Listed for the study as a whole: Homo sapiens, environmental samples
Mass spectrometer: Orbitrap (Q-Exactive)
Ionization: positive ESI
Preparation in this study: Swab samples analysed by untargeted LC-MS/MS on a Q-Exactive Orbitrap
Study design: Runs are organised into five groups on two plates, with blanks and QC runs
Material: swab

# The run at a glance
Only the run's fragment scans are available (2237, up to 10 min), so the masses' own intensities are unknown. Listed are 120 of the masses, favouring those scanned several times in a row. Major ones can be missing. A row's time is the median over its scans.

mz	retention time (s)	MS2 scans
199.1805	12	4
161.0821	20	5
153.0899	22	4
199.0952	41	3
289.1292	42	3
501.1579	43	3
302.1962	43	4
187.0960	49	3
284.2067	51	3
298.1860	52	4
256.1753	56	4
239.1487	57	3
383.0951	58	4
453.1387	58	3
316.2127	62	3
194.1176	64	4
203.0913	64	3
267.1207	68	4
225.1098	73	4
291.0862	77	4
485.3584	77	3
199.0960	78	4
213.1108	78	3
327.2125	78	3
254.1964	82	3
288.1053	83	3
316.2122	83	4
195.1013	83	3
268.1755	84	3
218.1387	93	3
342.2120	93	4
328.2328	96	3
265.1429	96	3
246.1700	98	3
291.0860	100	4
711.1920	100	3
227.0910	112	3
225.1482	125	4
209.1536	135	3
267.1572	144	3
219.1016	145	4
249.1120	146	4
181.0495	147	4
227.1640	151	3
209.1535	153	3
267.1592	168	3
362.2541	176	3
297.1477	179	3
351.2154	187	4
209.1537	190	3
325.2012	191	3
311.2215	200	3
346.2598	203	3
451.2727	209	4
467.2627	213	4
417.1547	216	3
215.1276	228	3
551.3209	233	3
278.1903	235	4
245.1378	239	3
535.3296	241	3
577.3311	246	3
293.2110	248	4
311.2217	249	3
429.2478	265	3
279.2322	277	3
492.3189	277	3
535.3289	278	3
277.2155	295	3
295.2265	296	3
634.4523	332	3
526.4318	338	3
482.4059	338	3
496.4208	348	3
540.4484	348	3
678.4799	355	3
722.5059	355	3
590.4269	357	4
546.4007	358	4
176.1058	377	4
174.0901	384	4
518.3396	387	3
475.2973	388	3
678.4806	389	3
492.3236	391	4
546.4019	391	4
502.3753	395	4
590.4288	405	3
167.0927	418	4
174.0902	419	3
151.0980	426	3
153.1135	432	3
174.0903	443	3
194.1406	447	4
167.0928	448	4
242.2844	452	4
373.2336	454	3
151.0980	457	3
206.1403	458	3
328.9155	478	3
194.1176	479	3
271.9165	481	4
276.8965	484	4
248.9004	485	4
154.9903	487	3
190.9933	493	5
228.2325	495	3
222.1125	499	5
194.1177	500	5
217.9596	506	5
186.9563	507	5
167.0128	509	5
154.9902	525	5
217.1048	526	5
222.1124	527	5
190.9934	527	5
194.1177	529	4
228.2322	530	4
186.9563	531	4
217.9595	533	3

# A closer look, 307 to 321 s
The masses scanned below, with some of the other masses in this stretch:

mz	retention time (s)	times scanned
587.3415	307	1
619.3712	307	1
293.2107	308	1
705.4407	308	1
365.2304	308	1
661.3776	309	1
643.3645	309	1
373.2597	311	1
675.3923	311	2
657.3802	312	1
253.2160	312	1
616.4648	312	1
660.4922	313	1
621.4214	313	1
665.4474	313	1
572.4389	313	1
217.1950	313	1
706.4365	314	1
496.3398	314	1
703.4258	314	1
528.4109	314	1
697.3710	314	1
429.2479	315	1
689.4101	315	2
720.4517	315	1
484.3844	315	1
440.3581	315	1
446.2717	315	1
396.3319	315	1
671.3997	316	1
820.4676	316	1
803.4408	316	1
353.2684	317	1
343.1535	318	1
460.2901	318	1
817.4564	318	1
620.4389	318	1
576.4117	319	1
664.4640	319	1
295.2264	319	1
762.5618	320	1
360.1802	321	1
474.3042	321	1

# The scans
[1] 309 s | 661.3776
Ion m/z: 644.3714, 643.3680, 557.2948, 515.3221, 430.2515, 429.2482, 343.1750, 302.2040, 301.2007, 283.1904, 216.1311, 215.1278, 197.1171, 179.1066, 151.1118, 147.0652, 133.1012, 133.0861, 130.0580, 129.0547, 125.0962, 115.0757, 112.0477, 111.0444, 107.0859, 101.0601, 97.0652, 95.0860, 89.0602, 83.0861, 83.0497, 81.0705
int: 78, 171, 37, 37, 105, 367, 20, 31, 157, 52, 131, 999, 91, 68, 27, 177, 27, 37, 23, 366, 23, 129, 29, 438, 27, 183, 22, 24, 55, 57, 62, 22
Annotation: Mass differences fit H2O to 643.3680. By mass alone: 129.0547 C6H9O3+, 115.0757 C6H11O2+, 111.0444 C6H7O2+, 101.0601 C5H9O2+, 89.0602 C4H9O2+, 83.0861 C6H11+, 83.0497 C5H7O+.

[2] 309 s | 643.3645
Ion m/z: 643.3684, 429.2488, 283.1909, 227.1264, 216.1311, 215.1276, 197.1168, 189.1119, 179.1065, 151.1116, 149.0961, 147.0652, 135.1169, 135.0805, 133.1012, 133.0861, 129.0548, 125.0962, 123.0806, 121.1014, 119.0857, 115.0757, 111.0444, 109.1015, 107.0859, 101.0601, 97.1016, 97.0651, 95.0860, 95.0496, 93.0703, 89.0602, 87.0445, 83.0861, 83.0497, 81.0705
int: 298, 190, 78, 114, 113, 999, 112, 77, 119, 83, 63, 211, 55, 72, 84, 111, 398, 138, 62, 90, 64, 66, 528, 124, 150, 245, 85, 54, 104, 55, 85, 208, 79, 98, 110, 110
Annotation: By mass alone: 149.0961 C10H13O+, 135.1169 C10H15+, 129.0548 C6H9O3+, 121.1014 C9H13+, 119.0857 C9H11+, 115.0757 C6H11O2+, 111.0444 C6H7O2+, 109.1015 C8H13+, 107.0859 C8H11+, 101.0601 C5H9O2+, 97.1016 C7H13+, 97.0651 C6H9O+, 95.0860 C7H11+, 95.0496 C6H7O+, 93.0703 C7H9+, 89.0602 C4H9O2+, 87.0445 C4H7O2+, 83.0861 C6H11+, 83.0497 C5H7O+, 81.0705 C6H9+.

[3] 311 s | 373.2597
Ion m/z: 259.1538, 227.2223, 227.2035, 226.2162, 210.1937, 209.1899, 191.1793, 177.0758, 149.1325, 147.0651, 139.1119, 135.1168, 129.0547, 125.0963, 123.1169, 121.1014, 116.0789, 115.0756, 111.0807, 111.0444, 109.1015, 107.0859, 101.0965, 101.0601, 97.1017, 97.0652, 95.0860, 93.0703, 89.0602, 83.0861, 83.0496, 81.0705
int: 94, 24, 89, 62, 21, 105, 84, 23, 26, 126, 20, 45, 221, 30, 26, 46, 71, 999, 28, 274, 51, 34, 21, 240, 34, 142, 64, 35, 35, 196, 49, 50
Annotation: Ion C20H37O6+, likely [M+H]+ of C20H36O6; structure open. A better scan would help confirm this. Estimated probability 0.70.
Assigned peaks:
- 81.0705 C6H9+
- 83.0496 C5H7O+
- 83.0861 C6H11+
- 95.0860 C7H11+
- 97.0652 C6H9O+
- 101.0601 C5H9O2+
- 109.1015 C8H13+
- 111.0444 C6H7O2+
- 115.0756 C6H11O2+
- 121.1014 C9H13+
- 129.0547 C6H9O3+
- 135.1168 C10H15+
- 147.0651 C6H11O4+
- 191.1793 C14H23+
- 209.1899 C14H25O+
- 259.1538 C13H23O5+

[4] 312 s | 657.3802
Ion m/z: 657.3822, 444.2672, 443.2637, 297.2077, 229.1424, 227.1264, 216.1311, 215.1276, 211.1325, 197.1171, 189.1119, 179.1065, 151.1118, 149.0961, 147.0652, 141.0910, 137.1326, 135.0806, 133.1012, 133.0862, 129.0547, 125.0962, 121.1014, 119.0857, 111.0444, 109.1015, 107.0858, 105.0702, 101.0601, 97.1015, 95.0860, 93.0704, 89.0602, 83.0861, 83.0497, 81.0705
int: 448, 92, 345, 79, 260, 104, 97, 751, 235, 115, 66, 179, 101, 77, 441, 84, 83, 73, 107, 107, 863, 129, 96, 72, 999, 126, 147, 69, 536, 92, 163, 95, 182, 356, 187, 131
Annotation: By mass alone: 151.1118 C10H15O+, 149.0961 C10H13O+, 141.0910 C8H13O2+, 137.1326 C10H17+, 129.0547 C6H9O3+, 121.1014 C9H13+, 119.0857 C9H11+, 111.0444 C6H7O2+, 109.1015 C8H13+, 107.0858 C8H11+, 105.0702 C8H9+, 101.0601 C5H9O2+, 97.1015 C7H13+, 95.0860 C7H11+, 93.0704 C7H9+, 89.0602 C4H9O2+, 83.0861 C6H11+, 83.0497 C5H7O+, 81.0705 C6H9+.

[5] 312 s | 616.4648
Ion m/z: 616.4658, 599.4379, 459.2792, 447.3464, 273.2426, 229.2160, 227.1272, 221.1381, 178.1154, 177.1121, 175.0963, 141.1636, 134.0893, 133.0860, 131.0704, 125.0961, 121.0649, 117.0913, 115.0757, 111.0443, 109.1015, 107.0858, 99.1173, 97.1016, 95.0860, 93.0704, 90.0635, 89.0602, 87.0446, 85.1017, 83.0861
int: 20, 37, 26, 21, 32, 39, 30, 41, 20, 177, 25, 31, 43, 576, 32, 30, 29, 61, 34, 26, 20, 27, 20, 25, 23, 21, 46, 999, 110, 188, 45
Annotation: [M+NH4]+ of C30H62O11; a weak lead is CCCCCCCCCCOCCOCCOCCOCCOCCOCCOCCOCCOCCOCCO or something close to it. Estimated probability 0.59. Likely class: Organooxygen compounds.
Assigned peaks:
- 83.0861 C6H11+
- 85.1017 C6H13+
- 87.0446 C4H7O2+
- 89.0602 C4H9O2+
- 117.0913 C6H13O2+
- 177.1121 C8H17O4+
- 221.1381 C10H21O5+
- 616.4658 C30H66NO11+ precursor

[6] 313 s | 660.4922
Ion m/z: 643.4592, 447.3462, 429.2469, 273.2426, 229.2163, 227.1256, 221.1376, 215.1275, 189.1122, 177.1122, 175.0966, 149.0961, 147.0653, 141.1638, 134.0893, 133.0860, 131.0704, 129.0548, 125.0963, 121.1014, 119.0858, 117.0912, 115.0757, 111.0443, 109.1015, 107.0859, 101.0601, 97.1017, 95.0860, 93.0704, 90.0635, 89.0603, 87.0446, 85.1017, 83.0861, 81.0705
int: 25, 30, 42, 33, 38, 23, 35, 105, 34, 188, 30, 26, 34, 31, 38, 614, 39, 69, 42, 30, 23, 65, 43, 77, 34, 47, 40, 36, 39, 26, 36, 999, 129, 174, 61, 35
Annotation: [M+NH4]+ of C32H66O12; a weak lead is CCCCCCCCCCOCCOCCOCCOCCOCCOCCOCCOCCOCCOCCOCCO or something close to it. Estimated probability 0.56.
Assigned peaks:
- 83.0861 C6H11+
- 85.1017 C6H13+
- 87.0446 C4H7O2+
- 89.0603 C4H9O2+
- 101.0601 C5H9O2+
- 107.0859 C8H11+
- 111.0443 C6H7O2+
- 115.0757 C6H11O2+
- 117.0912 C6H13O2+
- 129.0548 C6H9O3+
- 177.1122 C8H17O4+
- 215.1275 C11H19O4+

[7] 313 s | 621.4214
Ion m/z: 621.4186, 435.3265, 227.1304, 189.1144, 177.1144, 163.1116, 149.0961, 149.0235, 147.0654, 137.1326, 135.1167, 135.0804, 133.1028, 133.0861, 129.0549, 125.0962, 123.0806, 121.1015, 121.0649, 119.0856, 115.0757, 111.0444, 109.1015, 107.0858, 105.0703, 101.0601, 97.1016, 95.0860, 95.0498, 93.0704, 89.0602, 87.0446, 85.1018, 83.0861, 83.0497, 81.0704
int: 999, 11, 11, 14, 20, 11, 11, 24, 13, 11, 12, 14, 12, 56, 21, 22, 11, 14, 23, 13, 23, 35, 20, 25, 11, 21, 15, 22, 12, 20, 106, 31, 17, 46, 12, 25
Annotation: Appears at about the same time as scan 5, and the two masses fit one molecule, C30H62O11, as [M+NH4]+ there and [M+Na]+ here. So this ion is probably C30H62NaO11+.
Assigned peaks:
- 81.0704 C6H9+
- 83.0497 C5H7O+
- 83.0861 C6H11+
- 85.1018 C6H13+
- 87.0446 C4H7O2+
- 89.0602 C4H9O2+
- 93.0704 C7H9+
- 95.0498 C6H7O+
- 95.0860 C7H11+
- 97.1016 C7H13+
- 101.0601 C5H9O2+
- 105.0703 C8H9+
- 107.0858 C8H11+
- 109.1015 C8H13+
- 111.0444 C6H7O2+
- 115.0757 C6H11O2+
- 119.0856 C9H11+
- 121.0649 C8H9O+
- 121.1015 C9H13+
- 129.0549 C6H9O3+
- 135.1167 C10H15+
- 137.1326 C10H17+
- 147.0654 C6H11O4+
- 149.0235 C8H5O3+
- 149.0961 C10H13O+
- 163.1116 C11H15O+
- 621.4186 C30H62NaO11+ precursor

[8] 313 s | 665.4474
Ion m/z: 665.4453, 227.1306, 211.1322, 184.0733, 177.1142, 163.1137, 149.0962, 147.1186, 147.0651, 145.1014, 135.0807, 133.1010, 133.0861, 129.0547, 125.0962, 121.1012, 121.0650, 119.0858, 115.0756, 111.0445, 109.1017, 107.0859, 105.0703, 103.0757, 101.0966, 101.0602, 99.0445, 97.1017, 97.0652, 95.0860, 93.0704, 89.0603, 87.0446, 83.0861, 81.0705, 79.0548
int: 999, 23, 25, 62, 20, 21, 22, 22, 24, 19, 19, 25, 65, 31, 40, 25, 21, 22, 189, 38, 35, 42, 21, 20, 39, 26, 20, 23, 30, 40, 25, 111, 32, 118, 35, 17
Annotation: Appears at about the same time as scan 6, and the two masses fit one molecule, C32H66O12, as [M+NH4]+ there and [M+Na]+ here. Going by this scan only: Formula candidates: C34H65O12+, score 0.46. By mass alone: 149.0962 C10H13O+, 145.1014 C11H13+, 129.0547 C6H9O3+, 121.1012 C9H13+, 121.0650 C8H9O+, 119.0858 C9H11+, 115.0756 C6H11O2+, 111.0445 C6H7O2+, 109.1017 C8H13+, 107.0859 C8H11+, 105.0703 C8H9+, 103.0757 C5H11O2+, 101.0966 C6H13O+, 101.0602 C5H9O2+, 99.0445 C5H7O2+, 97.1017 C7H13+, 97.0652 C6H9O+, 95.0860 C7H11+, 93.0704 C7H9+, 89.0603 C4H9O2+, 87.0446 C4H7O2+, 83.0861 C6H11+, 81.0705 C6H9+, 79.0548 C6H7+.

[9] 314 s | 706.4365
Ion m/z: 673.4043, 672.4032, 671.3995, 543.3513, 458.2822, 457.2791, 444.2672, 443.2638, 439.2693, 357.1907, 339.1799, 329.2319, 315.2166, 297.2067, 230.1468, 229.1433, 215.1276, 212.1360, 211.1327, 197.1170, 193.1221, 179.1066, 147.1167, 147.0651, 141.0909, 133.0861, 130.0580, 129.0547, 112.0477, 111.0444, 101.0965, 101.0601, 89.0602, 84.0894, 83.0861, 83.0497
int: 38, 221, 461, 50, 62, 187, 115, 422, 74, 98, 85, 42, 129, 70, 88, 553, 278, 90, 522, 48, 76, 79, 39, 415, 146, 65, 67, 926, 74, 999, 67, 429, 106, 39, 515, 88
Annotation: Ion formula probably C35H64NO13+. This ion alone may not settle the call. Estimated probability 0.76.
Assigned peaks:
- 83.0497 C5H7O+
- 83.0861 C6H11+
- 89.0602 C4H9O2+
- 101.0601 C5H9O2+
- 101.0965 C6H13O+
- 111.0444 C6H7O2+
- 129.0547 C6H9O3+
- 141.0909 C8H13O2+
- 147.0651 C6H11O4+
- 179.1066 C11H15O2+
- 193.1221 C12H17O2+
- 197.1170 C11H17O3+
- 211.1327 C12H19O3+
- 215.1276 C11H19O4+
- 229.1433 C12H21O4+
- 297.2067 C17H29O4+
- 315.2166 C17H31O5+
- 329.2319 C18H33O5+
- 339.1799 C18H27O6+
- 357.1907 C18H29O7+
- 439.2693 C24H39O7+
- 443.2638 C23H39O8+
- 457.2791 C24H41O8+
- 543.3513 C29H51O9+
- 671.3995 C35H59O12+ (loss of H2O + NH3)

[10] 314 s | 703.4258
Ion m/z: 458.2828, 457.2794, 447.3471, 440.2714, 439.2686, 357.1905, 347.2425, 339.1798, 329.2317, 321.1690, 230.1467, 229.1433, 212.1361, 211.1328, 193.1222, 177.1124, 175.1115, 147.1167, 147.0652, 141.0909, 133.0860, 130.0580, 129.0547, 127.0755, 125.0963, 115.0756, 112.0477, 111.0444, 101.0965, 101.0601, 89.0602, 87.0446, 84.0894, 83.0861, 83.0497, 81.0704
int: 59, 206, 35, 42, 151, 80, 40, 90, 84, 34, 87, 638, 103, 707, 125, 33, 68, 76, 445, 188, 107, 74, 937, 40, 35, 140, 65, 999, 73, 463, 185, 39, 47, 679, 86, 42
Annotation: Ion formula probably C36H63O13+. This ion alone may not settle the call. Estimated probability 0.82.
Assigned peaks:
- 81.0704 C6H9+
- 83.0497 C5H7O+
- 83.0861 C6H11+
- 89.0602 C4H9O2+
- 101.0601 C5H9O2+
- 101.0965 C6H13O+
- 111.0444 C6H7O2+
- 115.0756 C6H11O2+
- 127.0755 C7H11O2+
- 129.0547 C6H9O3+
- 141.0909 C8H13O2+
- 147.0652 C6H11O4+
- 147.1167 C11H15+
- 175.1115 C12H15O+
- 193.1222 C12H17O2+
- 211.1328 C12H19O3+
- 229.1433 C12H21O4+
- 329.2317 C18H33O5+
- 339.1798 C18H27O6+
- 357.1905 C18H29O7+
- 439.2686 C24H39O7+
- 457.2794 C24H41O8+

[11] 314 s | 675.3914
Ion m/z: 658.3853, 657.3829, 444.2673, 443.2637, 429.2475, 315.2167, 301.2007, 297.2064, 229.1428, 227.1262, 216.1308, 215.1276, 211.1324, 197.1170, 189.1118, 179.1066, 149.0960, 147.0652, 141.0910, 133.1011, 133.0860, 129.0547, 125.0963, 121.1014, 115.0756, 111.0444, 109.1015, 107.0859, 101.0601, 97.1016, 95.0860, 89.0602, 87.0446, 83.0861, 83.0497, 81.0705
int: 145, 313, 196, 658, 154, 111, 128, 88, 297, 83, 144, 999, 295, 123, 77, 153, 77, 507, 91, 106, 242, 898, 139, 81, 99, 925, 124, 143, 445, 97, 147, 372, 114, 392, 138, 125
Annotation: Mass differences fit H2O to 657.3829. By mass alone: 149.0960 C10H13O+, 141.0910 C8H13O2+, 129.0547 C6H9O3+, 121.1014 C9H13+, 115.0756 C6H11O2+, 111.0444 C6H7O2+, 109.1015 C8H13+, 107.0859 C8H11+, 101.0601 C5H9O2+, 97.1016 C7H13+, 95.0860 C7H11+, 89.0602 C4H9O2+, 87.0446 C4H7O2+, 83.0861 C6H11+, 83.0497 C5H7O+, 81.0705 C6H9+.

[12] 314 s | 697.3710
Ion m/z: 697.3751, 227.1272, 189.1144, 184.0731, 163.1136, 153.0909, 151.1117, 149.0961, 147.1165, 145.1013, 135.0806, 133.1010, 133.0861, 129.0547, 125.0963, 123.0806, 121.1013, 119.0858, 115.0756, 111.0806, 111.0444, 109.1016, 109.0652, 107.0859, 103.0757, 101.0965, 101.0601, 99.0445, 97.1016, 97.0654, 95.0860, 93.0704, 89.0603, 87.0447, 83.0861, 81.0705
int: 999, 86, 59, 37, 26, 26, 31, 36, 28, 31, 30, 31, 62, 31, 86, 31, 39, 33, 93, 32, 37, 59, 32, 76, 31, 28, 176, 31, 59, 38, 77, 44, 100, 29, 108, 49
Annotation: By mass alone: 151.1117 C10H15O+, 149.0961 C10H13O+, 147.1165 C11H15+, 145.1013 C11H13+, 129.0547 C6H9O3+, 121.1013 C9H13+, 119.0858 C9H11+, 115.0756 C6H11O2+, 111.0806 C7H11O+, 111.0444 C6H7O2+, 109.1016 C8H13+, 109.0652 C7H9O+, 107.0859 C8H11+, 103.0757 C5H11O2+, 101.0965 C6H13O+, 101.0601 C5H9O2+, 99.0445 C5H7O2+, 97.1016 C7H13+, 97.0654 C6H9O+, 95.0860 C7H11+, 93.0704 C7H9+, 89.0603 C4H9O2+, 87.0447 C4H7O2+, 83.0861 C6H11+, 81.0705 C6H9+.

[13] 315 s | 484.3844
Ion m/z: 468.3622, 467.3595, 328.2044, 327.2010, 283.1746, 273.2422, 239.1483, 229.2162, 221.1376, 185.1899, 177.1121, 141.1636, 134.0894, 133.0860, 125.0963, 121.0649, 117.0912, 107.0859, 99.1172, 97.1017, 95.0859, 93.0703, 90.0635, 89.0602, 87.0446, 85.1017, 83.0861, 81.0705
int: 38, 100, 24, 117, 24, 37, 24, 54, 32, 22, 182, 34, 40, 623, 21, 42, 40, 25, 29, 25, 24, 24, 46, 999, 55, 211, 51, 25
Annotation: [M+NH4]+ of C24H50O8; a weak lead is CCCCCCCCCCOCCOCCOCCOCCOCCOCCOCCO or something close to it. Estimated probability 0.50. Likely class: Organooxygen compounds.
Assigned peaks:
- 83.0861 C6H11+
- 85.1017 C6H13+
- 87.0446 C4H7O2+
- 89.0602 C4H9O2+
- 121.0649 C8H9O+
- 177.1121 C8H17O4+
- 229.2162 C14H29O2+
- 327.2010 C14H31O8+
- 467.3595 C24H51O8+ (loss of NH3)

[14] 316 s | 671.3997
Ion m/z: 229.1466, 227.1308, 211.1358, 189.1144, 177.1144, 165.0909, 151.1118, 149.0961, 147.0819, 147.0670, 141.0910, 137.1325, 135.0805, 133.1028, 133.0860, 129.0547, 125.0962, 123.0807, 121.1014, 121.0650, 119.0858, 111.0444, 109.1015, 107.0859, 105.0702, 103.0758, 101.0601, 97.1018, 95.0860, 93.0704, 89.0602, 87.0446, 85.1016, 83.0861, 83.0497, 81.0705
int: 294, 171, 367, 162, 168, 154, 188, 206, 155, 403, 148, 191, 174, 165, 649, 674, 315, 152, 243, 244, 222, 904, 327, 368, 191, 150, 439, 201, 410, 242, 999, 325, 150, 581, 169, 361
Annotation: Ion formula probably C35H59O12+. This ion alone may not settle the call. Estimated probability 0.80.
Assigned peaks:
- 81.0705 C6H9+
- 83.0497 C5H7O+
- 83.0861 C6H11+
- 85.1016 C6H13+
- 87.0446 C4H7O2+
- 89.0602 C4H9O2+
- 93.0704 C7H9+
- 95.0860 C7H11+
- 97.1018 C7H13+
- 101.0601 C5H9O2+
- 103.0758 C5H11O2+
- 105.0702 C8H9+
- 107.0859 C8H11+
- 109.1015 C8H13+
- 111.0444 C6H7O2+
- 119.0858 C9H11+
- 121.0650 C8H9O+
- 121.1014 C9H13+
- 129.0547 C6H9O3+
- 137.1325 C10H17+
- 141.0910 C8H13O2+
- 149.0961 C10H13O+
- 151.1118 C10H15O+
- 165.0909 C10H13O2+

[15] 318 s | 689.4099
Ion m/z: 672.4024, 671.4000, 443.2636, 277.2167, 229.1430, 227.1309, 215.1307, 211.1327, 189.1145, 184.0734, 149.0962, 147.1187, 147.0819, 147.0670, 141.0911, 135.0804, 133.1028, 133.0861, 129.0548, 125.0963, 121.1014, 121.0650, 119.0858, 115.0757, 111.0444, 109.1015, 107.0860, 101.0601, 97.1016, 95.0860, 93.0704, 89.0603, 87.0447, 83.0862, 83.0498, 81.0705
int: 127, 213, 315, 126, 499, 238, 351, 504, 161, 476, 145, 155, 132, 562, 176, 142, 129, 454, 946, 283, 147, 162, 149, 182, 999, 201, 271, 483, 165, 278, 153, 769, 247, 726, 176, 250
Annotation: Mass differences fit H2O to 671.4000. By mass alone: 149.0962 C10H13O+, 141.0911 C8H13O2+, 129.0548 C6H9O3+, 121.1014 C9H13+, 121.0650 C8H9O+, 119.0858 C9H11+, 115.0757 C6H11O2+, 111.0444 C6H7O2+, 109.1015 C8H13+, 107.0860 C8H11+, 101.0601 C5H9O2+, 97.1016 C7H13+, 95.0860 C7H11+, 93.0704 C7H9+, 89.0603 C4H9O2+, 87.0447 C4H7O2+, 83.0862 C6H11+, 83.0498 C5H7O+, 81.0705 C6H9+.

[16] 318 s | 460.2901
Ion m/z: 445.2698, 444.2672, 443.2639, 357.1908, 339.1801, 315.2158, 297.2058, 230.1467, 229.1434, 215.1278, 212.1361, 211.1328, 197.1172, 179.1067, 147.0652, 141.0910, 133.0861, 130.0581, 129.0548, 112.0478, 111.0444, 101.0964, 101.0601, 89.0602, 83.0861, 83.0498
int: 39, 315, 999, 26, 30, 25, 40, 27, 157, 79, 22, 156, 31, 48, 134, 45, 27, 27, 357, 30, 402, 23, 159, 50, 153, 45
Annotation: Ion C23H42NO8+, likely [M+NH4]+ of C23H38O8; structure open. Estimated probability 0.97.
Assigned peaks:
- 83.0498 C5H7O+
- 83.0861 C6H11+
- 89.0602 C4H9O2+
- 101.0601 C5H9O2+
- 111.0444 C6H7O2+
- 129.0548 C6H9O3+
- 141.0910 C8H13O2+
- 147.0652 C6H11O4+
- 179.1067 C11H15O2+
- 211.1328 C12H19O3+
- 215.1278 C11H19O4+
- 229.1434 C12H21O4+
- 297.2058 C17H29O4+
- 443.2639 C23H39O8+ (loss of NH3)
Structure candidates for C23H38O8 [M+NH4]+, most likely first:
- CC1(C)COC(=O)CCCCC(=O)OCCCCCCOC(=O)CCCCC(=O)OC1 0.17
- CC1(C)CCOC(=O)CCCCC(=O)OCC(C)(C)COC(=O)CCCCC(=O)OC1 (in silico) 0.10
- none of these 0.73

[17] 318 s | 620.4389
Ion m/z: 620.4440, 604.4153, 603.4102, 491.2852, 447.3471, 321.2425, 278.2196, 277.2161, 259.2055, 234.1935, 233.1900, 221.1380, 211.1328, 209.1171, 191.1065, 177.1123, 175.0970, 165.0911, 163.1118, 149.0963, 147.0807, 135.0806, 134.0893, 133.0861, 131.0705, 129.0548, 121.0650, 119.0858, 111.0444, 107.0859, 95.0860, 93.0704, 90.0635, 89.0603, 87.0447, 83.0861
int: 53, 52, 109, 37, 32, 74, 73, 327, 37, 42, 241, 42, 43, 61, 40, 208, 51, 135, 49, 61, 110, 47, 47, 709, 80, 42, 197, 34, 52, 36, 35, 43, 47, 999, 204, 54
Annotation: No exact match. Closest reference: Nonoxynol-9, CCCCCCCCCc1ccc(OCCOCCOCCOCCOCCOCCOCCOCCOCCO)cc1 ([M+NH4]+ 634.4525), shifted by -14.0157 (-CH2). That gives C32H58O10 ([M+NH4]+). Reads as one CH2 fewer (demethylated form or lower homolog). The link is tentative.
Assigned peaks:
- 87.0447 C4H7O2+
- 89.0603 C4H9O2+
- 93.0704 C7H9+
- 119.0858 C9H11+
- 121.0650 C8H9O+
- 131.0705 C6H11O3+
- 147.0807 C10H11O+
- 149.0963 C10H13O+
- 163.1118 C11H15O+
- 165.0911 C10H13O2+
- 175.0970 C8H15O4+
- 177.1123 C8H17O4+
- 191.1065 C12H15O2+
- 209.1171 C12H17O3+
- 211.1328 C12H19O3+
- 221.1380 C10H21O5+
- 233.1900 C16H25O+
- 259.2055 C18H27O+
- 277.2161 C18H29O2+
- 321.2425 C20H33O3+
- 491.2852 C24H43O10+
- 603.4102 C32H59O10+ (loss of NH3)
- 620.4440 C32H62NO10+ precursor

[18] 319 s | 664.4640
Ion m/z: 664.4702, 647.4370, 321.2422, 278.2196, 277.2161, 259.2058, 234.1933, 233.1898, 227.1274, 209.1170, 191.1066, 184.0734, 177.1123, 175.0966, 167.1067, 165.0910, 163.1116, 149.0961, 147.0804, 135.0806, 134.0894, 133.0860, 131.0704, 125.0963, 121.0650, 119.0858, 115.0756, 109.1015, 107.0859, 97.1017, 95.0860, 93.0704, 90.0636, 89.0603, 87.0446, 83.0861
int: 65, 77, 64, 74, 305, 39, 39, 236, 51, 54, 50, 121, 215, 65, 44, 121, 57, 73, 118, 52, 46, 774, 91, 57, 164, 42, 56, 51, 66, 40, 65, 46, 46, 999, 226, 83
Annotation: Ion C34H66NO11+, likely [M+NH4]+ of C34H62O11; structure open. Estimated probability 0.80.
Assigned peaks:
- 83.0861 C6H11+
- 87.0446 C4H7O2+
- 89.0603 C4H9O2+
- 93.0704 C7H9+
- 95.0860 C7H11+
- 97.1017 C7H13+
- 107.0859 C8H11+
- 109.1015 C8H13+
- 115.0756 C6H11O2+
- 119.0858 C9H11+
- 121.0650 C8H9O+
- 131.0704 C6H11O3+
- 147.0804 C10H11O+
- 149.0961 C10H13O+
- 163.1116 C11H15O+
- 165.0910 C10H13O2+
- 167.1067 C10H15O2+
- 175.0966 C8H15O4+
- 177.1123 C8H17O4+
- 191.1066 C12H15O2+
- 209.1170 C12H17O3+
- 227.1274 C12H19O4+
- 233.1898 C16H25O+
- 277.2161 C18H29O2+
- 321.2422 C20H33O3+
- 647.4370 C34H63O11+ (loss of NH3)
- 664.4702 C34H66NO11+ precursor
Structure candidates for C34H62O11 [M+NH4]+, most likely first:
- Oxtoxynol-10, CC(C)(C)CC(C)(C)c1ccc(OCCOCCOCCOCCOCCOCCOCCOCCOCCOCCO)cc1 0.28
- CCCCCCCCc1ccc(OCCOCCOCCOCCOCCOCCOCCOCCOCCOCCO)cc1 0.10
- none of these 0.62

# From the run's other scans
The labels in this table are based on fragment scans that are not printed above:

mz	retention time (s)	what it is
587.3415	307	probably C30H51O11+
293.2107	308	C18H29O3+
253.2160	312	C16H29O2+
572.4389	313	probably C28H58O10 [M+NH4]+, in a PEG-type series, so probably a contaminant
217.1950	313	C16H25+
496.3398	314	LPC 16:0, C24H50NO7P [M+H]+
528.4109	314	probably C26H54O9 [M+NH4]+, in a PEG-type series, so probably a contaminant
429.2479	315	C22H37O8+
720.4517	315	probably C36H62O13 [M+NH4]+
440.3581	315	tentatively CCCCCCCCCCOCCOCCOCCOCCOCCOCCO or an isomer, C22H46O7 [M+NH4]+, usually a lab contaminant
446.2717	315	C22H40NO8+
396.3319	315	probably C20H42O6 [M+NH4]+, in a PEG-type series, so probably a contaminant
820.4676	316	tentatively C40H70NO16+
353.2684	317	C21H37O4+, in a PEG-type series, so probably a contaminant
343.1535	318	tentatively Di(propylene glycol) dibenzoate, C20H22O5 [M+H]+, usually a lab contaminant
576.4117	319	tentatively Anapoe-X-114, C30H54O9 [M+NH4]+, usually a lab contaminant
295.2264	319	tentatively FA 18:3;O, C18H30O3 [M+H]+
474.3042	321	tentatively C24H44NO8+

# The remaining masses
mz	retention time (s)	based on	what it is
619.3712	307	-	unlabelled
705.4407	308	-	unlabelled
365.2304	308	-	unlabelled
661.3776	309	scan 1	unlabelled
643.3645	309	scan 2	unlabelled
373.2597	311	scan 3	probably C20H36O6 [M+H]+
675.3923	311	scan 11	unlabelled
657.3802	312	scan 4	unlabelled
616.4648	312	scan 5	tentatively CCCCCCCCCCOCCOCCOCCOCCOCCOCCOCCOCCOCCOCCO or an isomer, C30H62O11 [M+NH4]+, usually a lab contaminant
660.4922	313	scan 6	tentatively CCCCCCCCCCOCCOCCOCCOCCOCCOCCOCCOCCOCCOCCOCCO or an isomer, C32H66O12 [M+NH4]+, usually a lab contaminant
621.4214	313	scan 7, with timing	probably [M+Na]+ of the molecule that gives 616.4648 (tentatively CCCCCCCCCCOCCOCCOCCOCCOCCOCCOCCOCCOCCOCCO or an isomer), usually a lab contaminant
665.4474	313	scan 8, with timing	probably [M+Na]+ of the molecule that gives 660.4922 (tentatively CCCCCCCCCCOCCOCCOCCOCCOCCOCCOCCOCCOCCOCCOCCO or an isomer), usually a lab contaminant
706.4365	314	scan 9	tentatively C35H64NO13+
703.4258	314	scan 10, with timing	probably [M+H]+ of the molecule that gives 720.4517 (C36H62O13)
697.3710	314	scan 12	unlabelled
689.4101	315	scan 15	unlabelled
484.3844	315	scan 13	tentatively CCCCCCCCCCOCCOCCOCCOCCOCCOCCOCCO or an isomer, C24H50O8 [M+NH4]+, usually a lab contaminant
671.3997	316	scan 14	tentatively C35H59O12+
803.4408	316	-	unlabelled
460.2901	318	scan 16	probably C23H38O8 [M+NH4]+
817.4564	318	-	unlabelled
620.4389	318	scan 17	probably C32H58O10 [M+NH4]+
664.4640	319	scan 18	probably C34H62O11 [M+NH4]+
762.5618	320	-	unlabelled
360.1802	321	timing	probably [M+NH4]+ of the molecule that gives 343.1535 (tentatively Di(propylene glycol) dibenzoate), usually a lab contaminant

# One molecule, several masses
- At 312 s, 2 masses probably come from one molecule, tentatively CCCCCCCCCCOCCOCCOCCOCCOCCOCCOCCOCCOCCOCCO or an isomer (C30H62O11), usually a lab contaminant: 616.4648 [M+NH4]+ and 621.4214 [M+Na]+.
- At 313 s, 2 masses probably come from one molecule, tentatively CCCCCCCCCCOCCOCCOCCOCCOCCOCCOCCOCCOCCOCCOCCO or an isomer (C32H66O12), usually a lab contaminant: 660.4922 [M+NH4]+ and 665.4474 [M+Na]+.
- At 315 s, 2 masses probably come from one molecule, C36H62O13: 720.4517 [M+NH4]+ and 703.4258 [M+H]+.
- At 318 s, 2 masses probably come from one molecule, tentatively Di(propylene glycol) dibenzoate (C20H22O5), usually a lab contaminant: 343.1535 [M+H]+ and 360.1802 [M+NH4]+.